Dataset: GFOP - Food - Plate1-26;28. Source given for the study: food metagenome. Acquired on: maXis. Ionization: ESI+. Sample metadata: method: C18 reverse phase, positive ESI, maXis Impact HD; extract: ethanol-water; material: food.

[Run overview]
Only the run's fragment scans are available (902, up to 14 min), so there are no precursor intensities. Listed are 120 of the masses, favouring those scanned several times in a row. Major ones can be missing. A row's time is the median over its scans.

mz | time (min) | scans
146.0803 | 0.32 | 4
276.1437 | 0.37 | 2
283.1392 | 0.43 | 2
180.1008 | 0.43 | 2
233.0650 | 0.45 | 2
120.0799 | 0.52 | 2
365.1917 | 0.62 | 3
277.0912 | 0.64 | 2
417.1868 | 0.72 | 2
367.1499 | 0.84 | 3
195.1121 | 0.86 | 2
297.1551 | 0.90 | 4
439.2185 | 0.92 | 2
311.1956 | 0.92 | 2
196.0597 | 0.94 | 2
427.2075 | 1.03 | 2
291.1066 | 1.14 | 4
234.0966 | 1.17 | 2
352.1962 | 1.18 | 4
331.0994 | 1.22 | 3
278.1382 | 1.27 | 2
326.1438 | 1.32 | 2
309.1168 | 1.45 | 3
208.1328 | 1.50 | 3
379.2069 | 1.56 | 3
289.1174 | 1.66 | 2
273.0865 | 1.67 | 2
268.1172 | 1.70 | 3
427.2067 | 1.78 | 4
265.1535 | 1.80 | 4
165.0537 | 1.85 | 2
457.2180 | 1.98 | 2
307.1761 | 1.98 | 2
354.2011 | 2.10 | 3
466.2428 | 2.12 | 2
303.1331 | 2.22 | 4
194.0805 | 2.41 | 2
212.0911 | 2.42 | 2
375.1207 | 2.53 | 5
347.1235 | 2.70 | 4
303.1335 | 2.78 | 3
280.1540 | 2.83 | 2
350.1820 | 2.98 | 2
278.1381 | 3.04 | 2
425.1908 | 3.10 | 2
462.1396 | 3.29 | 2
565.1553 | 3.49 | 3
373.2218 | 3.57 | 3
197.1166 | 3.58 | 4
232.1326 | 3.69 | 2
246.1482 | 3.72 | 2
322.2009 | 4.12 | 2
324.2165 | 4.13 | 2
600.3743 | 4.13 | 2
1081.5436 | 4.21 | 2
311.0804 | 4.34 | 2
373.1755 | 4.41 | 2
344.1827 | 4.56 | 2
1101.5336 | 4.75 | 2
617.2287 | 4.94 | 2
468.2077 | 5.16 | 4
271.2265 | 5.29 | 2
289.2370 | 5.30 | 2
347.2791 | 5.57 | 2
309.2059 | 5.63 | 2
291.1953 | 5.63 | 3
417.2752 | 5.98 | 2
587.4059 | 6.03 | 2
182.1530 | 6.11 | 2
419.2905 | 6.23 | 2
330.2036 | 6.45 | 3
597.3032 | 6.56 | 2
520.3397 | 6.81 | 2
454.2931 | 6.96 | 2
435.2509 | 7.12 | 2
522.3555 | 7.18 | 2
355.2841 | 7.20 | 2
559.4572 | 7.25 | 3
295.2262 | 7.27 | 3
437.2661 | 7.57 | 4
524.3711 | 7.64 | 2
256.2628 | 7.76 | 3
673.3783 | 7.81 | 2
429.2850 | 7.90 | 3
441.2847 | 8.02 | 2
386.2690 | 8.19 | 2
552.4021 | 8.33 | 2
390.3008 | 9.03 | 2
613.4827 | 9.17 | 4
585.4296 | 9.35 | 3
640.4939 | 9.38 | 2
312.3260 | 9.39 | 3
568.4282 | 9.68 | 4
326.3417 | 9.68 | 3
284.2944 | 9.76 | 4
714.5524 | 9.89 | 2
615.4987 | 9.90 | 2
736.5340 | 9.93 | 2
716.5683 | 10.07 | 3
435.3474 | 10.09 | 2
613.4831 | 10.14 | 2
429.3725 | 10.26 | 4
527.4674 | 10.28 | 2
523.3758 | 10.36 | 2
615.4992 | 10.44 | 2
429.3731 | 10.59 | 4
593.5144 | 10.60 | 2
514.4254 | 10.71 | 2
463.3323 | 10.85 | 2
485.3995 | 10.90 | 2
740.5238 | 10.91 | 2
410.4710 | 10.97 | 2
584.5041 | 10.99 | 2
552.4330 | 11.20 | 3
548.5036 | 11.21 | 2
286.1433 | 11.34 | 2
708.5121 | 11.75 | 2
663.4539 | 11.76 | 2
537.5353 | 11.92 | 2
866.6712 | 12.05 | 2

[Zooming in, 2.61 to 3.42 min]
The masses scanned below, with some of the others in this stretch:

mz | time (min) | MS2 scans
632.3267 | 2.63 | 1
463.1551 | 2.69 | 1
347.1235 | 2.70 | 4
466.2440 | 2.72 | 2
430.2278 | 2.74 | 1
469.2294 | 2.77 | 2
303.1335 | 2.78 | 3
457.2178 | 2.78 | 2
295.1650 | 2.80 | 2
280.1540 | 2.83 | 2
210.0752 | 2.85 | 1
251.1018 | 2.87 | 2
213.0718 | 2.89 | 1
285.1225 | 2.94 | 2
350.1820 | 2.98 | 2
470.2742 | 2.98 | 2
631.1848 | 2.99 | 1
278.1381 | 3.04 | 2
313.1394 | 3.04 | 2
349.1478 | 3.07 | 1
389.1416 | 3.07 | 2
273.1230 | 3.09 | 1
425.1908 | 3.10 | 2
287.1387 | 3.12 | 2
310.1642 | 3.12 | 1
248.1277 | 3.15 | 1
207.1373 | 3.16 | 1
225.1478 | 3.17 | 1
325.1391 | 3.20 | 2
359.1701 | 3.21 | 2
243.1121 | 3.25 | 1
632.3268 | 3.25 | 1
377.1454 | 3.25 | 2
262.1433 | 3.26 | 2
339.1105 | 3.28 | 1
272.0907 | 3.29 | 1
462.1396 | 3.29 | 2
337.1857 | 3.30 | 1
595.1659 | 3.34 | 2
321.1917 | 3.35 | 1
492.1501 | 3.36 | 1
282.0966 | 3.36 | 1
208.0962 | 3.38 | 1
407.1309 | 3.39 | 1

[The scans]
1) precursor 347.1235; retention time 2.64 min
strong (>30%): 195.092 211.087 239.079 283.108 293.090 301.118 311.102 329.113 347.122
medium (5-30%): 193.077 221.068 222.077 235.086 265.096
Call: Ion C17H19N2O6+, likely [M+H]+ of C17H18N2O6; structure open.

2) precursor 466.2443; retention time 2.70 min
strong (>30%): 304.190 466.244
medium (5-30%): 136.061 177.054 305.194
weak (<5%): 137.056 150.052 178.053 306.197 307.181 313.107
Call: Best ion formula, uncertain: C24H36NO8+.

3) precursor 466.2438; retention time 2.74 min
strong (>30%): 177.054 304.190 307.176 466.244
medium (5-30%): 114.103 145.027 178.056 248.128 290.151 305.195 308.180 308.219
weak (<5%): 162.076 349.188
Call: Best ion formula, uncertain: C24H36NO8+. This scan alone may not settle the call.
Peaks:
  m/z 145.027 C9H5O2+
  m/z 177.054 C10H9O3+
  m/z 290.151 C17H22O4+•
  m/z 304.190 C18H26NO3+
  m/z 307.176 C17H25NO4+•
  m/z 308.219 C18H30NO3+
  m/z 466.244 C24H36NO8+ precursor

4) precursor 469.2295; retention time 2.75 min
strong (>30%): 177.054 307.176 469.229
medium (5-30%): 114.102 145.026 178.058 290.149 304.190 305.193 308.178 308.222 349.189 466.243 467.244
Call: Ion C21H33N4O8+, likely [M+H]+ of C21H32N4O8; structure open.
Peaks:
  m/z 114.102 C5H12N3+
  m/z 177.054 C10H9O3+
  m/z 290.149 C15H20N3O3+
  m/z 307.176 C17H25NO4+•
  m/z 469.229 C21H33N4O8+ precursor

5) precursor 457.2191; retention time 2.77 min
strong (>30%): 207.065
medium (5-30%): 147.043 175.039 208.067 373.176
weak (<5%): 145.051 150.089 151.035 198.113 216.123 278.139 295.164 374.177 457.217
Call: Unassigned.

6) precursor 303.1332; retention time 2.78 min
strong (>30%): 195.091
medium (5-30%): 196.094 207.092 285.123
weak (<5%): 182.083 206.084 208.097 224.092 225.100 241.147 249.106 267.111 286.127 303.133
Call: Tentatively Aspergillspin B, OCC(O)C(O)CC(O)c1nccc2c1[nH]c1ccccc12 (C16H18N2O4, [M+H]+). Likely class: Harmala alkaloids.
Peaks:
  m/z 195.091 C13H11N2+
  m/z 285.123 C16H17N2O3+ loss of H2O
  m/z 303.133 C16H19N2O4+ precursor
Ranked candidates for C16H18N2O4 [M+H]+:
  Aspergillspin B, OCC(O)C(O)CC(O)c1nccc2c1[nH]c1ccccc12 63%
  not listed 37%

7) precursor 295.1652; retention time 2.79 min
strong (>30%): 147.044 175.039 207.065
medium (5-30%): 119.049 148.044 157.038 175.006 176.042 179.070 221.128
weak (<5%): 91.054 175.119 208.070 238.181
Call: Tentatively Sinapoylputrescine, COc1cc(C=CC(=O)NCCCCN)cc(OC)c1O (C15H22N2O4, [M+H]+).

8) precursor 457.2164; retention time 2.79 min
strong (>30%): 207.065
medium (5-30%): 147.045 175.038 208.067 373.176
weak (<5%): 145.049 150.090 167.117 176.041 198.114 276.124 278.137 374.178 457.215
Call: Ion C21H33N2O9+, likely [M+H]+ of C21H32N2O9; structure open.
Peaks:
  m/z 175.038 C10H7O3+
  m/z 207.065 C11H11O4+
  m/z 457.215 C21H33N2O9+ precursor
Ranked candidates for C21H32N2O9 [M+H]+:
  COc1cc(C=CC(=O)NCCCCNCC(=O)C(O)C(O)C(O)CO)cc(OC)c1O (in silico) 21%
  not listed 79%

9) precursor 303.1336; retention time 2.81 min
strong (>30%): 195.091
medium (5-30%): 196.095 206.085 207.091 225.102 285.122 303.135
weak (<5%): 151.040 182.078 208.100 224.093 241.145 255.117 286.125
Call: Tentatively Aspergillspin B, OCC(O)C(O)CC(O)c1nccc2c1[nH]c1ccccc12 (C16H18N2O4, [M+H]+). Likely class: Harmala alkaloids.
Peaks:
  m/z 195.091 C13H11N2+
  m/z 207.091 C14H11N2+
  m/z 285.122 C16H17N2O3+ loss of H2O
  m/z 303.135 C16H19N2O4+ precursor
Ranked candidates for C16H18N2O4 [M+H]+:
  Aspergillspin B, OCC(O)C(O)CC(O)c1nccc2c1[nH]c1ccccc12 62%
  not listed 38%

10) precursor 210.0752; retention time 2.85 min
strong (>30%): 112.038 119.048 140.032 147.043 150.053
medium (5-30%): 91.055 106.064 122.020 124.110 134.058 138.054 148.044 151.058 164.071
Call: Composition C10H12NO4+; not identified further. This scan alone may not settle the call.

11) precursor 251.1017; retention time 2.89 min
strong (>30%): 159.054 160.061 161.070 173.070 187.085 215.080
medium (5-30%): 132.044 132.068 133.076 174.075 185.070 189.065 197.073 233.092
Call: Ion C12H15N2O4+, likely [M+H]+ of C12H14N2O4; structure open.
Peaks:
  m/z 132.044 C8H6NO+
  m/z 132.068 C8H8N2+•
  m/z 133.076 C8H9N2+
  m/z 159.054 C9H7N2O+ loss of C3H8O3
  m/z 160.061 C9H8N2O+•
  m/z 161.070 C9H9N2O+ loss of C3H6O3
  m/z 173.070 C10H9N2O+ loss of C2H6O3
  m/z 185.070 C11H9N2O+
  m/z 187.085 C11H11N2O+ loss of CH2O2 + H2O
  m/z 189.065 C10H9N2O2+ loss of C2H6O2
  m/z 215.080 C12H11N2O2+ loss of 2 H2O
Ranked candidates for C12H14N2O4 [M+H]+:
  2-(furan-2-yl)-5-(2S,3S,4-trihydroxybutyl)pyrazine, OCC(O)C(O)Cc1cnc(-c2ccco2)cn1 18%
  2-(furan-2-yl)-6-(2S,3S,4-trihydroxybutyl)pyrazine, OCC(O)C(O)Cc1cncc(-c2ccco2)n1 12%
  OCC(O)C(O)C(O)c1cnc2ccccc2n1 5%
  not listed 65%

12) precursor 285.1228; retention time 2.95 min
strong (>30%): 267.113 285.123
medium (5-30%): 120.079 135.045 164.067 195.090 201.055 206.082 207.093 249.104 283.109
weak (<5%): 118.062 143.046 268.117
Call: Composition C16H17N2O3+; not identified further. This scan alone may not settle the call.

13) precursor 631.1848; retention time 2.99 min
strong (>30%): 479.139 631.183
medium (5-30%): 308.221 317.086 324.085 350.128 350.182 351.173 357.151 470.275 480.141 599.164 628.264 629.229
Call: Best ion formula, uncertain: C25H36NaO17+.

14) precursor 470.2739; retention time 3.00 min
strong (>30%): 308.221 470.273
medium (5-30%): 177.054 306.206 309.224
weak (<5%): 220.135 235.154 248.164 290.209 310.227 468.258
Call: Ion C24H40NO8+, likely [M+H]+ of C24H39NO8; structure open.
Peaks:
  m/z 177.054 C10H9O3+
  m/z 308.221 C18H30NO3+
  m/z 470.273 C24H40NO8+ precursor

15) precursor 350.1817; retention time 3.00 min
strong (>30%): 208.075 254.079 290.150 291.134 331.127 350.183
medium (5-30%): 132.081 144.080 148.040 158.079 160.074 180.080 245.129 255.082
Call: Small ions: 144.080 C10H10N+.

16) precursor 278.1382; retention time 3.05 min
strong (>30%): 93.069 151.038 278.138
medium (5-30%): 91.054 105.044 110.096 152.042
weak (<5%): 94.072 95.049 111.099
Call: [M+H]+, C15H19NO4, C12CCC(CC(OC(=O)c3ccc(O)c(OC)c3)C1)N2, Convolidine [level 2] Stereochemistry is not determined. Compound class: Benzenoids / Benzene and substituted derivatives.
Peaks:
  m/z 91.054 C7H7+
  m/z 93.069 C7H9+
  m/z 110.096 C7H12N+ from *C1CC2CCC(C1)N2
  m/z 151.038 C8H7O3+ from *C(=O)c1ccc(O)c(OC)c1
  m/z 278.138 C15H20NO4+ precursor

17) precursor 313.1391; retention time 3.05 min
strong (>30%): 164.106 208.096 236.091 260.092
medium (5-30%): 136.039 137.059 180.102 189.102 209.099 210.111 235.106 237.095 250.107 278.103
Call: Ion C14H21N2O6+, likely [M+H]+ of C14H20N2O6; structure open.
Peaks:
  m/z 136.039 C7H6NO2+
  m/z 137.059 C8H9O2+
  m/z 164.106 C10H14NO+
  m/z 189.102 C11H13N2O+
  m/z 208.096 C11H14NO3+
  m/z 210.111 C11H16NO3+
  m/z 235.106 C12H15N2O3+ loss of C2H6O3
  m/z 236.091 C12H14NO4+ loss of C2H7NO2
  m/z 250.107 C13H16NO4+ loss of CH5NO2

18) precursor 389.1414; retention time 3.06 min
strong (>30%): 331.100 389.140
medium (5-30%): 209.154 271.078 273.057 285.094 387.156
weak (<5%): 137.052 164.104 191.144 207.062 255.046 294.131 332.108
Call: Unassigned.

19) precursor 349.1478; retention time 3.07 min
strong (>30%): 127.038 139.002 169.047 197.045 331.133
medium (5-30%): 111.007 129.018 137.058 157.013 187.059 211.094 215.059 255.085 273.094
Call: Small ions: 157.013 C6H5O5+, 129.018 C5H5O4+, 111.007 C5H3O3+.

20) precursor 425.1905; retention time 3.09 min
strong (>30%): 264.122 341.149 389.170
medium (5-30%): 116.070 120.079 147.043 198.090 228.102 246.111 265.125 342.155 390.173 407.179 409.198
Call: Best ion formula, uncertain: C20H29N2O8+.
Peaks:
  m/z 116.070 C5H10NO2+
  m/z 147.043 C9H7O2+
  m/z 198.090 C13H12NO+
  m/z 246.111 C14H16NO3+
  m/z 264.122 C14H18NO4+
  m/z 341.149 C19H21N2O4+
  m/z 389.170 C20H25N2O6+ loss of 2 H2O
  m/z 407.179 C20H27N2O7+ loss of H2O
Ranked candidates for C20H28N2O8 [M+H]+:
  O=C(CNC(Cc1ccccc1)C(=O)N1CCCC1C(=O)O)C(O)C(O)C(O)CO (in silico) 17%
  not listed 83%

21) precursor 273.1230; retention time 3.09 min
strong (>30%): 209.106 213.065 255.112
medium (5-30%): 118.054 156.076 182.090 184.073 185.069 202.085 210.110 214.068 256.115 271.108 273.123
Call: Best ion formula, uncertain: C15H17N2O3+. This ion alone may not settle the call.
Peaks:
  m/z 185.069 C11H9N2O+ loss of C4H8O2
  m/z 202.085 C12H12NO2+ loss of C3H5NO
  m/z 209.106 C14H13N2+ loss of CH2O2 + H2O
  m/z 213.065 C12H9N2O2+ loss of C3H8O
  m/z 255.112 C15H15N2O2+ loss of H2O
  m/z 273.123 C15H17N2O3+ precursor

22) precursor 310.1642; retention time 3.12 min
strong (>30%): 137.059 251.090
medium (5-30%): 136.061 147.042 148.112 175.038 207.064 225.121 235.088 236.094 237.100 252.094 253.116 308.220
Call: Composition C16H24NO5+; not identified further. Likely class: Cinnamic acids and derivatives.
Peaks:
  m/z 137.059 C8H9O2+
  m/z 148.112 C10H14N+
  m/z 207.064 C11H11O4+
  m/z 251.090 C13H15O5+ loss of C3H9N

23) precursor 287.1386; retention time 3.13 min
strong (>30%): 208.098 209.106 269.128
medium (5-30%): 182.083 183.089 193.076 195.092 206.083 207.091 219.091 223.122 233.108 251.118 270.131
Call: Ion C16H19N2O3+, likely [M+H]+ of C16H18N2O3; structure open. Likely class: Harmala alkaloids.
Peaks:
  m/z 182.083 C12H10N2+•
  m/z 193.076 C13H9N2+
  m/z 206.083 C14H10N2+•
  m/z 207.091 C14H11N2+
  m/z 208.098 C14H12N2+•
  m/z 209.106 C14H13N2+ loss of C2H6O3
  m/z 219.091 C15H11N2+
  m/z 223.122 C15H15N2+ loss of CH2O2 + H2O
  m/z 269.128 C16H17N2O2+ loss of H2O
Ranked candidates for C16H18N2O3 [M+H]+:
  5-(9H-pyrido[3,4-b]indol-1-yl)pentane-1,2,5-triol, OCC(O)CCC(O)c1nccc2c1[nH]c1ccccc12 (in silico) 7%
  CC(C(O)CO)C(O)c1nccc2c1[nH]c1ccccc12 (in silico) 5%
  OCC(O)C(O)CCc1nccc2c1[nH]c1ccccc12 (in silico) 3%
  not listed 85%

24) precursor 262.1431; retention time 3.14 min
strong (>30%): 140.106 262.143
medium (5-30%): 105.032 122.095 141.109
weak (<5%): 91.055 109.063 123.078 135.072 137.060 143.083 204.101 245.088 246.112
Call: Tentative formulas, best first: C15H20NO3+, score 0.64. Assuming C15H20NO3+: fragments: 140.106 C8H14NO+, 122.095 C8H12N+, 105.032 C7H5O+, 91.055 C7H7+.

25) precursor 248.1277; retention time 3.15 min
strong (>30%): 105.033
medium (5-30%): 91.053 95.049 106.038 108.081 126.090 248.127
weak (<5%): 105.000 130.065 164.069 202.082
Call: Best ion formula, uncertain: C14H18NO3+.
Peaks:
  m/z 95.049 C6H7O+
  m/z 105.033 C7H5O+
  m/z 108.081 C7H10N+
  m/z 126.090 C7H12NO+
  m/z 248.127 C14H18NO3+ precursor

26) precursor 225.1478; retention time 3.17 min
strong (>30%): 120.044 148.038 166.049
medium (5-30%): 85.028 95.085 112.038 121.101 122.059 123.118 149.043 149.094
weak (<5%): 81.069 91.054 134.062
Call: Best ion formula, uncertain: C13H21O3+. This spectrum alone may not be enough to confirm it. Much of the strong signal is not assigned to this ion.

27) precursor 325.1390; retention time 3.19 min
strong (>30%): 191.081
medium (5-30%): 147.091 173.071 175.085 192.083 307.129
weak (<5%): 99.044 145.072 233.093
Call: [M+H]+ of C15H20N2O6, probably Quinoxalinedione + 2Methyl +, Cc1cc2[nH]c(=O)c(=O)n(CC(O)C(O)C(O)CO)c2cc1C. Likely class: Diazanaphthalenes.
Peaks:
  m/z 147.091 C9H11N2+
  m/z 173.071 C10H9N2O+
  m/z 175.085 C10H11N2O+
  m/z 191.081 C10H11N2O2+ from *n1c(=O)c(=O)[nH]c2cc(C)c(C)cc21
Ranked candidates for C15H20N2O6 [M+H]+:
  Quinoxalinedione + 2Methyl +, Cc1cc2[nH]c(=O)c(=O)n(CC(O)C(O)C(O)CO)c2cc1C 79%
  Cc1cc2[nH]c(=O)c(=O)[nH]c2c(CC(O)C(O)C(O)CO)c1C 5%
  not listed 16%

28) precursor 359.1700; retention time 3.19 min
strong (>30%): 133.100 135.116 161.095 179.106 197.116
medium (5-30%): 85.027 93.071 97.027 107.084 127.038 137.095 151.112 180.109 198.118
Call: Ion C17H27O8+, likely [M+H]+ of C17H26O8; structure open.
Peaks:
  m/z 85.027 C4H5O2+
  m/z 97.027 C5H5O2+
  m/z 107.084 C8H11+
  m/z 127.038 C6H7O3+
  m/z 133.100 C10H13+
  m/z 135.116 C10H15+
  m/z 137.095 C9H13O+
  m/z 151.112 C10H15O+
  m/z 161.095 C11H13O+
  m/z 179.106 C11H15O2+
  m/z 197.116 C11H17O3+
Ranked candidates for C17H26O8 [M+H]+:
  CC1(C)CC(OC2OC(CO)C(O)C(O)C2O)CC2(C)OC(=O)C=C12 49%
  not listed 51%

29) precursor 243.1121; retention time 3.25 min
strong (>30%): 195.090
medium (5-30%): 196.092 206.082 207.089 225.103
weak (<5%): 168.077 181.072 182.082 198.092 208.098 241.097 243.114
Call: Tentative formulas, best first: C14H15N2O2+, score 0.93.

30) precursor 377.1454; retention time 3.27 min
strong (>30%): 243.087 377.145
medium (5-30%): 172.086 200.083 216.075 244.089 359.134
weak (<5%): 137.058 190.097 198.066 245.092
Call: [M+H]+ of C17H20N4O6. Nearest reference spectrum Riboflavin, Cc1cc2nc3c(=O)[nH]c(=O)nc-3n(CC(O)C(O)C(O)CO)c2cc1C; the fit is partial, so an isomer is as likely. (Pteridines and derivatives).
Peaks:
  m/z 172.086 C10H10N3+
  m/z 198.066 C11H8N3O+
  m/z 243.087 C12H11N4O2+
  m/z 359.134 C17H19N4O5+ loss of H2O
  m/z 377.145 C17H21N4O6+ precursor

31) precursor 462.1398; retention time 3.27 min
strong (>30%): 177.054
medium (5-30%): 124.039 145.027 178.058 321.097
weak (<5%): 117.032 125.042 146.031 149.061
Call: Ion C22H24NO10+, likely [M+H]+ of C22H23NO10; structure open. Likely class: Cinnamic acids and derivatives.
Peaks:
  m/z 124.039 C6H6NO2+
  m/z 145.027 C9H5O2+
  m/z 177.054 C10H9O3+
Ranked candidates for C22H23NO10 [M+H]+:
  COc1cc(C=CC(=O)OCC2OC(OC(=O)c3cccnc3)C(O)C(O)C2O)ccc1O (in silico) 10%
  COc1cc(C=CC(=O)OCC2OC([n+]3cccc(C(=O)[O-])c3)C(O)C(O)C2O)ccc1O (in silico) 6%
  not listed 84%

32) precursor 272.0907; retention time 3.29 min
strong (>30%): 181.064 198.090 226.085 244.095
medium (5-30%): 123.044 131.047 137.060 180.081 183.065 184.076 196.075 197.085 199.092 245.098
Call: Ion C15H14NO4+, likely [M+H]+ of C15H13NO4; structure open.
Peaks:
  m/z 123.044 C7H7O2+
  m/z 137.060 C8H9O2+
  m/z 180.081 C13H10N+ loss of C2H4O4
  m/z 181.064 C13H9O+ loss of C2H5NO3
  m/z 183.065 C9H11O4+ loss of C6H3N
  m/z 196.075 C13H10NO+ loss of C2H4O3
  m/z 198.090 C13H12NO+ loss of C2H2O3
  m/z 226.085 C14H12NO2+ loss of CH2O2
  m/z 244.095 C14H14NO3+ loss of CO

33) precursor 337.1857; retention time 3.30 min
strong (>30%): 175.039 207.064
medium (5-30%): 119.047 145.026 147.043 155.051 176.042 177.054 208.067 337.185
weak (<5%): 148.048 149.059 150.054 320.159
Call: Tentatively Sinapoylagmatine, COc1cc(C=CC(=O)NCCCCN=C(N)N)cc(OC)c1O (C16H24N4O4, [M+H]+). Likely class: Cinnamic acids and derivatives.
Peaks:
  m/z 119.047 C6H5N3+•
  m/z 147.043 C9H7O2+
  m/z 150.054 C8H8NO2+
  m/z 175.039 C10H7O3+
  m/z 177.054 C10H9O3+
  m/z 207.064 C11H11O4+
  m/z 337.185 C16H25N4O4+ precursor
Ranked candidates for C16H24N4O4 [M+H]+:
  Sinapoylagmatine, COc1cc(C=CC(=O)NCCCCN=C(N)N)cc(OC)c1O 53%
  not listed 47%

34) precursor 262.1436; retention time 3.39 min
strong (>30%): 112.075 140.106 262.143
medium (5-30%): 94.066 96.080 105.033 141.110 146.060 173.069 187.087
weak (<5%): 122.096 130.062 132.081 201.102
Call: Ion C15H20NO3+, likely [M+H]+ of C15H19NO3; structure open. Likely class: Benzene and substituted derivatives.
Peaks:
  m/z 94.066 C6H8N+
  m/z 96.080 C6H10N+
  m/z 105.033 C7H5O+
  m/z 112.075 C6H10NO+
  m/z 140.106 C8H14NO+
  m/z 262.143 C15H20NO3+ precursor
Ranked candidates for C15H19NO3 [M+H]+:
  CN1C2CC(OC(=O)c3ccccc3)CC1C(O)C2 19%
  CN1C2CC(O)CC1C(OC(=O)c1ccccc1)C2 10%
  not listed 71%

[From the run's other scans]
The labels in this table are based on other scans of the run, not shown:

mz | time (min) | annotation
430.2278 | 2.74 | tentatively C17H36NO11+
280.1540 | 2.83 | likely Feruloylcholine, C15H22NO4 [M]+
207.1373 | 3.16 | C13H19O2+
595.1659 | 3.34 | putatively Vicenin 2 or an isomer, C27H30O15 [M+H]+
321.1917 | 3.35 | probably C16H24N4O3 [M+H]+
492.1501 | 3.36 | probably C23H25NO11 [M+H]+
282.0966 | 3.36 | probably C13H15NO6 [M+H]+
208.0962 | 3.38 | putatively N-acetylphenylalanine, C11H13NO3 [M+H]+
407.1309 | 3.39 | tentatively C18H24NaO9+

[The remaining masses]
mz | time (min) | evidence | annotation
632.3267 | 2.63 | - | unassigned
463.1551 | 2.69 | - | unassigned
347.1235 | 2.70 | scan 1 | probably C17H18N2O6 [M+H]+
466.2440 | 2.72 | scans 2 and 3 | tentatively C24H36NO8+
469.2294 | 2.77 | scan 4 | probably C21H32N4O8 [M+H]+
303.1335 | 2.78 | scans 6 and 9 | tentatively Aspergillspin B, C16H18N2O4 [M+H]+
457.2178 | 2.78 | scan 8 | probably C21H32N2O9 [M+H]+
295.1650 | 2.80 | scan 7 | tentatively Sinapoylputrescine, C15H22N2O4 [M+H]+
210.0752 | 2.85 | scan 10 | probably C10H12NO4+
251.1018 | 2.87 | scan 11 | probably C12H14N2O4 [M+H]+
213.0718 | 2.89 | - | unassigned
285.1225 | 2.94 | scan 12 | probably C16H17N2O3+
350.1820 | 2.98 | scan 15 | unassigned
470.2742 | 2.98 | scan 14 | probably C24H39NO8 [M+H]+
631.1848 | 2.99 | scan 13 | tentatively C25H36NaO17+
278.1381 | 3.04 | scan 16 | putatively Convolidine, C15H19NO4 [M+H]+
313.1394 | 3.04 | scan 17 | probably C14H20N2O6 [M+H]+
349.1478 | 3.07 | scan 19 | unassigned
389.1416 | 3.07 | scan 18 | unassigned
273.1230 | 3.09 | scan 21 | tentatively C15H17N2O3+
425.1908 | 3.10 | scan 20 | tentatively C20H29N2O8+
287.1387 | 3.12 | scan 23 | probably C16H18N2O3 [M+H]+
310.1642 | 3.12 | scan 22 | C16H24NO5+
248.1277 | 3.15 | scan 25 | tentatively C14H18NO3+
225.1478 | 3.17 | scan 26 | tentatively C13H21O3+ (the spectrum may be mixed)
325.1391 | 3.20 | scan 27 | likely Quinoxalinedione + 2Methyl +, C15H20N2O6 [M+H]+
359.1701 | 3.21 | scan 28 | probably C17H26O8 [M+H]+
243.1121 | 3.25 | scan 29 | unassigned
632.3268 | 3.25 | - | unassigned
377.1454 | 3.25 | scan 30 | tentatively Riboflavin or an isomer, C17H20N4O6 [M+H]+
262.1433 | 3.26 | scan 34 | probably C15H19NO3 [M+H]+
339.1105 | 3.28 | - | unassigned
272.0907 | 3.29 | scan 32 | probably C15H13NO4 [M+H]+
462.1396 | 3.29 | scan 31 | probably C22H23NO10 [M+H]+
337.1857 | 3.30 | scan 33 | tentatively Sinapoylagmatine, C16H24N4O4 [M+H]+